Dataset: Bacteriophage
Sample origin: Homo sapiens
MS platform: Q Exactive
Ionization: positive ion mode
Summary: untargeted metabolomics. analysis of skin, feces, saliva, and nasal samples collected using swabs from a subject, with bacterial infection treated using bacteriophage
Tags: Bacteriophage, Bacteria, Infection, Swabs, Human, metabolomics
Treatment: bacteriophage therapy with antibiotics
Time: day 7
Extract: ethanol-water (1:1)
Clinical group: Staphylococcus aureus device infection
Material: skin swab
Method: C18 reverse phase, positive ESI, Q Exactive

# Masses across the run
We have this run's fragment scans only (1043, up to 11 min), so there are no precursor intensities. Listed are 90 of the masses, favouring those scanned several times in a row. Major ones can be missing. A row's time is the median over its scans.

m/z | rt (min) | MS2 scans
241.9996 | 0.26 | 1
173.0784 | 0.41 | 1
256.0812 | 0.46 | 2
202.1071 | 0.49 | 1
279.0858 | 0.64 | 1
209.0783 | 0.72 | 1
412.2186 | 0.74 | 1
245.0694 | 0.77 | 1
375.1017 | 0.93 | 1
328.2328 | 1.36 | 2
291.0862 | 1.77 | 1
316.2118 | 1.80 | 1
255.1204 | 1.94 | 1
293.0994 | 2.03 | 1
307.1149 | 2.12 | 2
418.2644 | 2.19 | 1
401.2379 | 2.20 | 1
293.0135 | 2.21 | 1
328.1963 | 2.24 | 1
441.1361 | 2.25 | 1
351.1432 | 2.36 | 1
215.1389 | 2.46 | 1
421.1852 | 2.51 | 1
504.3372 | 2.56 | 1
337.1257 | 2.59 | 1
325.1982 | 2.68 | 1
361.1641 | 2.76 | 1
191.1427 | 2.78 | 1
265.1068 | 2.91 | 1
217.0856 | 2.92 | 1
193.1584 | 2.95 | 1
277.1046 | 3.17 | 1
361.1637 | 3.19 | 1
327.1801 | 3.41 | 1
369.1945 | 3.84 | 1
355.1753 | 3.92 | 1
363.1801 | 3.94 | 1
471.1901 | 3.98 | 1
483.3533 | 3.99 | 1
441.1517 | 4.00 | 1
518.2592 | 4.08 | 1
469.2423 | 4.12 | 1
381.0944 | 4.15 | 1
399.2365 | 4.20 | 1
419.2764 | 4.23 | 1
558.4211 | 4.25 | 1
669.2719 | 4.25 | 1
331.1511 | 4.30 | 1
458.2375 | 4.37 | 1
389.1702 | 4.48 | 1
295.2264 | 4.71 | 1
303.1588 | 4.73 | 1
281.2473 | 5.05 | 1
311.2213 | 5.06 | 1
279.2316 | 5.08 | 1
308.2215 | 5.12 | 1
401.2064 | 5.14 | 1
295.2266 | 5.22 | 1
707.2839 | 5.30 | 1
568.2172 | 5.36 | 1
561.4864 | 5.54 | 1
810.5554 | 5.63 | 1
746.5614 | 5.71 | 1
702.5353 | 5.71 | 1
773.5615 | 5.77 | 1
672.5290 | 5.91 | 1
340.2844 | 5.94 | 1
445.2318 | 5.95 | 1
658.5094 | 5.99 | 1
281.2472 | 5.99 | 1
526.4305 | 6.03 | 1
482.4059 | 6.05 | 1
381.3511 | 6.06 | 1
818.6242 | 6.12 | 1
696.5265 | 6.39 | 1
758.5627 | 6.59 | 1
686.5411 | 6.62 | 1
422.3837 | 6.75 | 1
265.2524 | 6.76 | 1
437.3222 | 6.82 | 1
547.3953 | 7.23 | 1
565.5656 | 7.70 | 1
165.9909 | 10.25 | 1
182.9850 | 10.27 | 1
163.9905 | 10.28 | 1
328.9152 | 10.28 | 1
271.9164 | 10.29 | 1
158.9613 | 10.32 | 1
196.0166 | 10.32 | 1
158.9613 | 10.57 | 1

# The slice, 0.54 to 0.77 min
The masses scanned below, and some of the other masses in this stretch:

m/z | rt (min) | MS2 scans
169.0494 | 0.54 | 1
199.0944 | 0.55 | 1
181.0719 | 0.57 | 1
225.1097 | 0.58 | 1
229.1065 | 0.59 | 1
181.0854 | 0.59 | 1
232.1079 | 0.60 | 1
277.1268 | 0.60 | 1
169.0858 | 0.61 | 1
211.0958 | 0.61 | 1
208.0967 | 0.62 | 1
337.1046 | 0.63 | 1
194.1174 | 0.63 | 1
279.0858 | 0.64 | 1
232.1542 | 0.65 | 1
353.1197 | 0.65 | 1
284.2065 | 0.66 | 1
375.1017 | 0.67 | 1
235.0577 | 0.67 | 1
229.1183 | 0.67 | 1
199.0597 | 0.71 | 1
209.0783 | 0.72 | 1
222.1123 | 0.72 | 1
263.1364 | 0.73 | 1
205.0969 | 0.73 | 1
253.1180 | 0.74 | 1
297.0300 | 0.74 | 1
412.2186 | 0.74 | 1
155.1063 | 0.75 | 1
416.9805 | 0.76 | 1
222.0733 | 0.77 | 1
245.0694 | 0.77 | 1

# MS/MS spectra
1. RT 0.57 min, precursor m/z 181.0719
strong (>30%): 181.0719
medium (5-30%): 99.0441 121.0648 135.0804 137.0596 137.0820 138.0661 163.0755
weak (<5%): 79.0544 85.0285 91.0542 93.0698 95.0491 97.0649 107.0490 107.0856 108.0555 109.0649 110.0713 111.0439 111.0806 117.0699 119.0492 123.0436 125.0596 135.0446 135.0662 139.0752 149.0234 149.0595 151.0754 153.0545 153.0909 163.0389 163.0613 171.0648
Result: Ion C7H9N4O2+, likely [M+H]+ of C7H8N4O2; structure open.

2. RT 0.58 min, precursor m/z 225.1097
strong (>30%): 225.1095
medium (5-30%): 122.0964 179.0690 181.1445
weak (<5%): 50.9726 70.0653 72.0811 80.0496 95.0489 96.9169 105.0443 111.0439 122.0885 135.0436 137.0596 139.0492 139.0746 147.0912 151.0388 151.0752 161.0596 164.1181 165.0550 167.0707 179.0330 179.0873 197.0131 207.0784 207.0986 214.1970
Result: Neutral losses: H2O to 207.0986, C2H6O to 179.0690. By mass alone: 167.0707 C9H11O3+, 164.1181 C9H14N3+, 147.0912 C9H11N2+, 122.0964 C8H12N+, 105.0443 C6H5N2+, 80.0496 C5H6N+, 72.0811 C4H10N+, 70.0653 C4H8N+. Often a marker: 70.0653 (proline immonium); isomers are possible. No confident formula. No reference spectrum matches.

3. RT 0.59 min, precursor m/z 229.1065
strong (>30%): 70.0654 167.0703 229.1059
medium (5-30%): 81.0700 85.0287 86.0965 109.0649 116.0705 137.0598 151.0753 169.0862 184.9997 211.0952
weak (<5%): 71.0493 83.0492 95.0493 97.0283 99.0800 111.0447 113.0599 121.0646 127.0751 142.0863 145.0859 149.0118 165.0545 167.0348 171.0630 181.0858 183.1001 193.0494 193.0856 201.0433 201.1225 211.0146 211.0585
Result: Neutral losses: C2H4O2 to 169.0862. By mass alone: 169.0862 C9H13O3+, 167.0703 C9H11O3+, 151.0753 C9H11O2+, 137.0598 C8H9O2+, 109.0649 C7H9O+, 86.0965 C5H12N+, 85.0287 C4H5O2+, 81.0700 C6H9+, 70.0654 C4H8N+. Often a marker: 86.0965 (leucine or isoleucine immonium), 70.0654 (proline immonium); isomers are possible. No confident formula. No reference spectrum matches.

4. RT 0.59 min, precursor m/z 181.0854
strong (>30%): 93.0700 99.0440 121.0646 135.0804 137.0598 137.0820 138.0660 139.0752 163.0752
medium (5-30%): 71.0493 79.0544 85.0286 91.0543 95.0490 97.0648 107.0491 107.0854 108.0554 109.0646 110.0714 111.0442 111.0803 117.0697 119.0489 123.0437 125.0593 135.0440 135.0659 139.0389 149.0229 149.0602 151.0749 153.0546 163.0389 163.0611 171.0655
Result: Composition C10H13O3+; not identified further.
Peaks:
71.0493 C4H7O+ loss of C6H6O2
79.0544 C6H7+ loss of C4H6O3
85.0286 C4H5O2+ loss of C6H8O
91.0543 C7H7+ loss of C3H6O3
93.0700 C7H9+ loss of C3H4O3
95.0490 C6H7O+ loss of C4H6O2
97.0648 C6H9O+ loss of C4H4O2
99.0440 C5H7O2+ loss of C5H6O
107.0491 C7H7O+ loss of C3H6O2
107.0854 C8H11+ loss of C2H2O3
109.0646 C7H9O+ loss of C3H4O2
111.0442 C6H7O2+ loss of C4H6O
111.0803 C7H11O+ loss of C3H2O2
117.0697 C9H9+ loss of CH2O2 + H2O
119.0489 C8H7O+ loss of C2H6O2
121.0646 C8H9O+ loss of C2H4O2
123.0437 C7H7O2+ loss of C3H6O
125.0593 C7H9O2+ loss of C3H4O
135.0440 C8H7O2+ loss of C2H6O
135.0804 C9H11O+ loss of CH2O2
137.0598 C8H9O2+ loss of C2H4O
139.0389 C7H7O3+ loss of C3H6
139.0752 C8H11O2+ loss of C2H2O
149.0602 C9H9O2+ loss of CH4O
151.0749 C9H11O2+ loss of CH2O
153.0546 C8H9O3+ loss of C2H4
163.0752 C10H11O2+ loss of H2O

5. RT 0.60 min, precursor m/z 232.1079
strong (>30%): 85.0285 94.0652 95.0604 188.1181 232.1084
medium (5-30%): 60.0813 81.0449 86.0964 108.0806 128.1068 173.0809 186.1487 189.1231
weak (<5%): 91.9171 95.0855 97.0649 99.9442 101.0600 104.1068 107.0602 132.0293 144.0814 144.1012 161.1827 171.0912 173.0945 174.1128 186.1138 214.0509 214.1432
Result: Composition C12H14N3O2+; not identified further.
Peaks:
81.0449 C4H5N2+ loss of C8H9NO2
85.0285 C4H5O2+ loss of C8H9N3
94.0652 C6H8N+ loss of C6H6N2O2
95.0604 C5H7N2+ loss of C7H7NO2
108.0806 C7H10N+ loss of C5H4N2O2
188.1181 C11H14N3+ loss of CO2
232.1084 precursor

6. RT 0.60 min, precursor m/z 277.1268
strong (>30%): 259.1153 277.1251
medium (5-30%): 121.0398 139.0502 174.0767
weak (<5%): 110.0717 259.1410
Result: Neutral losses: H2O to 259.1153. By mass alone: 139.0502 C6H7N2O2+. No confident formula. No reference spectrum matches.

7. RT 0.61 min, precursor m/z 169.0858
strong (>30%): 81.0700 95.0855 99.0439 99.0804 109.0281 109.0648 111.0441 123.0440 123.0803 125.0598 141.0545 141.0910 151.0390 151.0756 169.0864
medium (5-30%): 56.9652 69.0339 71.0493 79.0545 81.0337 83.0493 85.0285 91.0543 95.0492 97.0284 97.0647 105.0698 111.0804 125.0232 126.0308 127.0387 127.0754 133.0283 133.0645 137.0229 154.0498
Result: Ion C9H13O3+, likely [M+H]+ of C9H12O3; structure open.
Ranked candidates for C9H12O3 [M+H]+:
10% Epoxyoxophorone, CC1(C)CC(=O)C2OC2(C)C1=O
3% 2-ethylidene-3-(2-oxoethyl)pentanedial, CC=C(C=O)C(CC=O)CC=O
87% none of these
Peaks:
69.0339 C4H5O+ loss of C5H8O2
71.0493 C4H7O+ loss of C5H6O2
79.0545 C6H7+ loss of C3H6O3
81.0337 C5H5O+ loss of C4H8O2
81.0700 C6H9+ loss of C3H4O3
83.0493 C5H7O+ loss of C4H6O2
85.0285 C4H5O2+ loss of C5H8O
91.0543 C7H7+ loss of C2H6O3
95.0492 C6H7O+ loss of C3H6O2
95.0855 C7H11+ loss of C2H2O3
97.0284 C5H5O2+ loss of C4H8O
97.0647 C6H9O+ loss of C3H4O2
99.0439 C5H7O2+ loss of C4H6O
99.0804 C6H11O+ loss of C3H2O2
105.0698 C8H9+ loss of CH2O2 + H2O
109.0281 C6H5O2+ loss of C3H8O
109.0648 C7H9O+ loss of C2H4O2
111.0441 C6H7O2+ loss of C3H6O
111.0804 C7H11O+ loss of C2H2O2
123.0440 C7H7O2+ loss of C2H6O
123.0803 C8H11O+ loss of CH2O2
125.0232 C6H5O3+ loss of C3H8
125.0598 C7H9O2+ loss of C2H4O
126.0308 C6H6O3+•
127.0387 C6H7O3+ loss of C3H6
127.0754 C7H11O2+ loss of C2H2O
133.0645 C9H9O+ loss of 2 H2O
141.0545 C7H9O3+ loss of C2H4
141.0910 C8H13O2+ loss of CO
151.0756 C9H11O2+ loss of H2O
169.0864 precursor

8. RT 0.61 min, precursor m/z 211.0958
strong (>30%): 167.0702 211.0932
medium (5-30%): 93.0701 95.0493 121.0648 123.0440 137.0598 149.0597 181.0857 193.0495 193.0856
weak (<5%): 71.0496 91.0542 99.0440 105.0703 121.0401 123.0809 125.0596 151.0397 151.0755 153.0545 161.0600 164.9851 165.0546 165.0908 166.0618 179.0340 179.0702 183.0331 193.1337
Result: Tentative composition C11H15O4+. Another ion of the same compound would help confirm this.
Peaks:
93.0701 C7H9+ loss of C4H6O4
95.0493 C6H7O+ loss of C5H8O3
105.0703 C8H9+ loss of C3H6O4
121.0648 C8H9O+ loss of C3H6O3
123.0440 C7H7O2+ loss of C4H8O2
137.0598 C8H9O2+ loss of C3H6O2
149.0597 C9H9O2+ loss of C2H6O2
151.0397 C8H7O3+ loss of C3H8O
151.0755 C9H11O2+ loss of C2H4O2
153.0545 C8H9O3+ loss of C3H6O
165.0546 C9H9O3+ loss of C2H6O
167.0702 C9H11O3+ loss of C2H4O
181.0857 C10H13O3+ loss of CH2O
193.0856 C11H13O3+ loss of H2O

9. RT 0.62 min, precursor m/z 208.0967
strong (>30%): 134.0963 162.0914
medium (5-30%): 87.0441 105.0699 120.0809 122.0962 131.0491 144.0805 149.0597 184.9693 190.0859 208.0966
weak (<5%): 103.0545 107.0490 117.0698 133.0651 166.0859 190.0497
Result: Ion C11H14NO3+, likely [M+H]+ of C11H13NO3; structure open. Class: Carboxylic acids and derivatives.
Peaks:
87.0441 C4H7O2+ loss of C7H7NO
105.0699 C8H9+ loss of C3H5NO3
120.0809 C8H10N+ loss of C3H4O3
122.0962 C8H12N+ loss of C3H2O3
131.0491 C9H7O+ loss of C2H7NO2
134.0963 C9H12N+ loss of C2H2O3
144.0805 C10H10N+ loss of CH2O2 + H2O
149.0597 C9H9O2+ loss of C2H5NO
162.0914 C10H12NO+ loss of CH2O2
190.0859 C11H12NO2+ loss of H2O
208.0966 precursor

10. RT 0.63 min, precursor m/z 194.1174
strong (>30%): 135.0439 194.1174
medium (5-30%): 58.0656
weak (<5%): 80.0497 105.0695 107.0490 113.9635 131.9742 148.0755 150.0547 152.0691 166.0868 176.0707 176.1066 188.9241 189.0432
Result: Ion C11H16NO2+, likely [M]+ of C11H16NO2; structure open.
Ranked candidates for C11H16NO2 [M]+:
50% (4-carboxyphenyl)methyl-trimethylazanium, C[N+](C)(C)Cc1ccc(C(=O)O)cc1
6% (3-carboxyphenyl)methyl-trimethylazanium, C[N+](C)(C)Cc1cccc(C(=O)O)c1
44% none of these
Peaks:
58.0656 C3H8N+ loss of C8H8O2
107.0490 C7H7O+ loss of C4H9NO
135.0439 C8H7O2+ loss of C3H9N
148.0755 C9H10NO+ loss of C2H6O
176.1066 C11H14NO+ loss of H2O
194.1174 precursor

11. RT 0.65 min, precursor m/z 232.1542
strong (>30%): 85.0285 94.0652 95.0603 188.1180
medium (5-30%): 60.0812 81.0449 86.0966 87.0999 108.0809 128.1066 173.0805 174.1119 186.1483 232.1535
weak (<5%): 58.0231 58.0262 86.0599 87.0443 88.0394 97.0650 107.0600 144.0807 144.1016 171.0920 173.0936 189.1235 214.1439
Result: Level 3: CAR 4:0 | C11H21NO4 | [M+H]+.
Peaks:
60.0812 C3H10N+ loss of C8H12O4
85.0285 C4H5O2+ loss of C7H17NO2
86.0966 C5H12N+ loss of C6H10O4
88.0394 C3H6NO2+ loss of C8H16O2
94.0652 C6H8N+
108.0809 C7H10N+
128.1066 C7H14NO+ loss of C4H8O3
144.0807 C10H10N+
173.0805 C8H13O4+ loss of C3H9N
174.1119 C8H16NO3+ loss of C3H6O
186.1483 C10H20NO2+ loss of CH2O2
232.1535 precursor

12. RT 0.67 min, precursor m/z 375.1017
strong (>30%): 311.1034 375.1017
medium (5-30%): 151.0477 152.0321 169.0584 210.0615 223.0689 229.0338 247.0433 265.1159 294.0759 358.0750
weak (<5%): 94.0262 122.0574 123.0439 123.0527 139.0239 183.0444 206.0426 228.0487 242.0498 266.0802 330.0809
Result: Ion C13H24N2NaO5S2+, likely [M+Na]+ of C13H24N2O5S2; structure open. Class: Carboxylic acids and derivatives.
Peaks:
123.0439 C7H7O2+
151.0477 C5H8N2NaO2+
152.0321 C5H7NNaO3+
169.0584 C5H10N2NaO3+
210.0615 C7H16NO2S2+ loss of C6H8NNaO3
223.0689 C8H12N2NaO4+ loss of C5H12OS2
228.0487 C8H15NNaOS2+ loss of C5H9NO4
247.0433 C8H16NaO3S2+ loss of C5H8N2O2
265.1159 C11H18N2NaO4+ loss of C2H6OS2
311.1034 C12H20N2NaO4S+ loss of CH4OS
330.0809 C12H21NNaO4S2+ loss of CH3NO
358.0750 C13H21NNaO5S2+ loss of NH3
375.1017 precursor

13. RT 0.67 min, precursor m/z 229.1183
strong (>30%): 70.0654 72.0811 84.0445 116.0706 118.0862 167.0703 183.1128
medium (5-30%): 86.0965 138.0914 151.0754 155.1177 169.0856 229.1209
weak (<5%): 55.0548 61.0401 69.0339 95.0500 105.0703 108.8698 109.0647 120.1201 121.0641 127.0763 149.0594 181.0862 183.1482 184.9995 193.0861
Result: Ion C10H17N2O4+, likely [M+H]+ of C10H16N2O4; structure open. Class: Carboxylic acids and derivatives.
Peaks:
70.0654 C4H8N+ loss of C6H9NO4
72.0811 C4H10N+ loss of C6H7NO4
84.0445 C4H6NO+ loss of C6H11NO3
86.0965 C5H12N+ loss of C5H5NO4
116.0706 C5H10NO2+ loss of C5H7NO2
118.0862 C5H12NO2+ loss of C5H5NO2
138.0914 C8H12NO+ loss of C2H5NO3
151.0754 C9H11O2+ loss of CH6N2O2
155.1177 C8H15N2O+ loss of C2H2O3
167.0703 C9H11O3+ loss of CH6N2O
169.0856 C9H13O3+ loss of CH4N2O
183.1128 C9H15N2O2+ loss of CH2O2
229.1209 precursor

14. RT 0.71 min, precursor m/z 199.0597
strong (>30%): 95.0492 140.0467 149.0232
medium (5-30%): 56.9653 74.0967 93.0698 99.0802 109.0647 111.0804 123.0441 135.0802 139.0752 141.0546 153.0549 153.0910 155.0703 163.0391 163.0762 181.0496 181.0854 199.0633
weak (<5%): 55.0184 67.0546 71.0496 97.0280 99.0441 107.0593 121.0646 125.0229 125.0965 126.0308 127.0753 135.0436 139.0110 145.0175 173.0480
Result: Ion C9H11O5+, likely [M+H]+ of C9H10O5; structure open. Class: Benzene and substituted derivatives.
Ranked candidates for C9H10O5 [M+H]+:
12% Syringic acid, COc1cc(C(=O)O)cc(OC)c1O
9% 3-Hydroxy-4,5-dimethoxybenzoic acid, COc1cc(C(=O)O)cc(O)c1OC
79% none of these
Peaks:
93.0698 C7H9+ loss of C2H2O5
95.0492 C6H7O+ loss of C3H4O4
99.0802 C6H11O+ loss of C3O4
109.0647 C7H9O+ loss of C2H2O4
111.0804 C7H11O+ loss of C2O4
123.0441 C7H7O2+ loss of C2H4O3
140.0467 C7H8O3+•
141.0546 C7H9O3+ loss of C2H2O2
149.0232 C8H5O3+
153.0549 C8H9O3+ loss of CH2O2
155.0703 C8H11O3+ loss of CO2
163.0391 C9H7O3+ loss of 2 H2O
181.0496 C9H9O4+ loss of H2O

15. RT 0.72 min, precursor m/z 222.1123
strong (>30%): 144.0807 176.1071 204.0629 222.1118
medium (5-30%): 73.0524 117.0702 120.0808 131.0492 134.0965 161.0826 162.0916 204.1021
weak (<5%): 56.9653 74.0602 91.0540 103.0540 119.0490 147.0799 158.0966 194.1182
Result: Composition C12H16NO3+; not identified further. Class: Carboxylic acids and derivatives.
Ranked candidates for C12H17NO4 [M+H-H2O]+:
18% CC(NC(Cc1ccccc1)C(=O)O)C(O)O
82% none of these
Peaks:
91.0540 C7H7+ loss of C5H9NO3
117.0702 C9H9+ loss of C3H7NO3
119.0490 C8H7O+ loss of C4H9NO2
120.0808 C8H10N+ loss of C4H6O3
131.0492 C9H7O+ loss of C3H9NO2
134.0965 C9H12N+ loss of C3H4O3
144.0807 C10H10N+ loss of C2H6O3
158.0966 C11H12N+ loss of CH2O2 + H2O
162.0916 C10H12NO+ loss of C2H4O2
176.1071 C11H14NO+ loss of CH2O2
204.1021 C12H14NO2+ loss of H2O
222.1118 precursor

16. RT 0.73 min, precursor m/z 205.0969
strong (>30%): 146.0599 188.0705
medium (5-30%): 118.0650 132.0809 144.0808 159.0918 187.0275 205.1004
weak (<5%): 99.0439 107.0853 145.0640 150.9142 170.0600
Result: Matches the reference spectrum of Tryptophan. Formula C11H12N2O2, ion [M+H]+, structure NC(Cc1c[nH]c2ccccc12)C(=O)O. The spectrum does not separate it from O=C(O)CNCc1c[nH]c2ccccc12.
Peaks:
118.0650 C8H8N+ loss of C3H5NO2
132.0809 C9H10N+ loss of C2H3NO2
144.0808 C10H10N+ loss of CH3NO2
146.0599 C9H8NO+ loss of C2H5NO
159.0918 C10H11N2+ loss of CH2O2
170.0600 C11H8NO+ loss of H2O + NH3
188.0705 C11H10NO2+ loss of NH3

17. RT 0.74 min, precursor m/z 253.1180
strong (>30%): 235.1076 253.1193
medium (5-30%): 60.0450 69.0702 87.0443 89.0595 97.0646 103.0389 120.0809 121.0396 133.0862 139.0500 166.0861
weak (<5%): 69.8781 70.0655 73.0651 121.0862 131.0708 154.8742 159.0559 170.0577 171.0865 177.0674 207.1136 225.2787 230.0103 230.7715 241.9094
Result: Ion C12H17N2O4+, likely [M+H]+ of C12H16N2O4; structure open.
Ranked candidates for C12H16N2O4 [M+H]+:
10% Ser-phe, NC(CO)C(=O)NC(Cc1ccccc1)C(=O)O
90% none of these
Peaks:
60.0450 C2H6NO+ loss of C10H11NO3
69.0702 C5H9+ loss of C7H8N2O4
70.0655 C4H8N+ loss of C8H9NO4
73.0651 C4H9O+ loss of C8H8N2O3
87.0443 C4H7O2+ loss of C8H10N2O2
89.0595 C4H9O2+ loss of C8H8N2O2
97.0646 C6H9O+ loss of C6H8N2O3
103.0389 C4H7O3+ loss of C8H10N2O
120.0809 C8H10N+ loss of C4H7NO4
121.0396 C6H5N2O+ loss of C6H12O3
133.0862 C6H13O3+ loss of C6H4N2O
139.0500 C6H7N2O2+ loss of C6H10O2
166.0861 C9H12NO2+ loss of C3H5NO2
207.1136 C11H15N2O2+ loss of CH2O2
235.1076 C12H15N2O3+ loss of H2O
253.1193 precursor

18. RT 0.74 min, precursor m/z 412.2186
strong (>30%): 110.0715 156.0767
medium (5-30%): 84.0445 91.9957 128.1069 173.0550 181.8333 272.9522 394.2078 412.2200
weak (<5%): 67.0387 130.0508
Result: Ion C18H30N5O6+, likely [M+H]+ of C18H29N5O6; structure open. Class: Carboxylic acids and derivatives.
Ranked candidates for C18H29N5O6 [M+H]+:
20% CCCCC(O)CC(=O)NC(CCC(N)=O)C(=O)NC(Cc1cnc[nH]1)C(=O)O (in silico)
80% none of these
Peaks:
84.0445 C4H6NO+
110.0715 C5H8N3+
128.1069 C7H14NO+
130.0508 C5H8NO3+
156.0767 C6H10N3O2+
173.0550 C6H9N2O4+
394.2078 C18H28N5O5+ loss of H2O
412.2200 precursor

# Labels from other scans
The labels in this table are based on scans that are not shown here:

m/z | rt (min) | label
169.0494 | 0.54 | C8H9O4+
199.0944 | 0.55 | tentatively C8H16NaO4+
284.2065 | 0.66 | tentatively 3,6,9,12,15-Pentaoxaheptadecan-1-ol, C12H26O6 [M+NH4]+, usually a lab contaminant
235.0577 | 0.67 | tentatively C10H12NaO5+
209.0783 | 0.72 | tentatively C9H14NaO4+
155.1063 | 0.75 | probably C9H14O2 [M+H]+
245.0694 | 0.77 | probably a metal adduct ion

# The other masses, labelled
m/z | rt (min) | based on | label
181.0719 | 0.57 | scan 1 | probably C7H8N4O2 [M+H]+
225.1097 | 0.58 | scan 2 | unassigned
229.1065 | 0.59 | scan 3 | unassigned
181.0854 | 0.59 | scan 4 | C10H13O3+
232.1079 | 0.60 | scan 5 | C12H14N3O2+
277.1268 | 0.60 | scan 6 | unassigned
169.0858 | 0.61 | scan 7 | probably C9H12O3 [M+H]+
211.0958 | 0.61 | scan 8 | tentatively C11H15O4+
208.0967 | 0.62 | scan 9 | probably C11H13NO3 [M+H]+
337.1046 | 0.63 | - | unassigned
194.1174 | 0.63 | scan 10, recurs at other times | probably C11H16NO2 [M]+ (perhaps background, or a peak's tail)
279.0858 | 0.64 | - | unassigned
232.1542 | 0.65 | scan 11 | CAR 4:0, C11H21NO4 [M+H]+
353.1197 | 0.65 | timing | probably [M+H]+ of the molecule that gives 375.1017 (C13H24N2O5S2)
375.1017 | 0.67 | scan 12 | probably C13H24N2O5S2 [M+Na]+
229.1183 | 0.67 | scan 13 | probably C10H16N2O4 [M+H]+
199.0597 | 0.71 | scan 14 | probably C9H10O5 [M+H]+
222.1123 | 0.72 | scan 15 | C12H16NO3+
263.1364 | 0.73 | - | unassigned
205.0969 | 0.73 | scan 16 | putatively Tryptophan or an isomer, C11H12N2O2 [M+H]+
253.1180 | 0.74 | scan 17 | probably C12H16N2O4 [M+H]+
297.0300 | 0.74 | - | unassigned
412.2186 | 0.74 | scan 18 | probably C18H29N5O6 [M+H]+
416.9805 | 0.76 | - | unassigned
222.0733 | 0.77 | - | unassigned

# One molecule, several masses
- At 0.67 min, 2 masses probably come from one molecule, C13H24N2O5S2: 375.1017 [M+Na]+ and 353.1197 [M+H]+.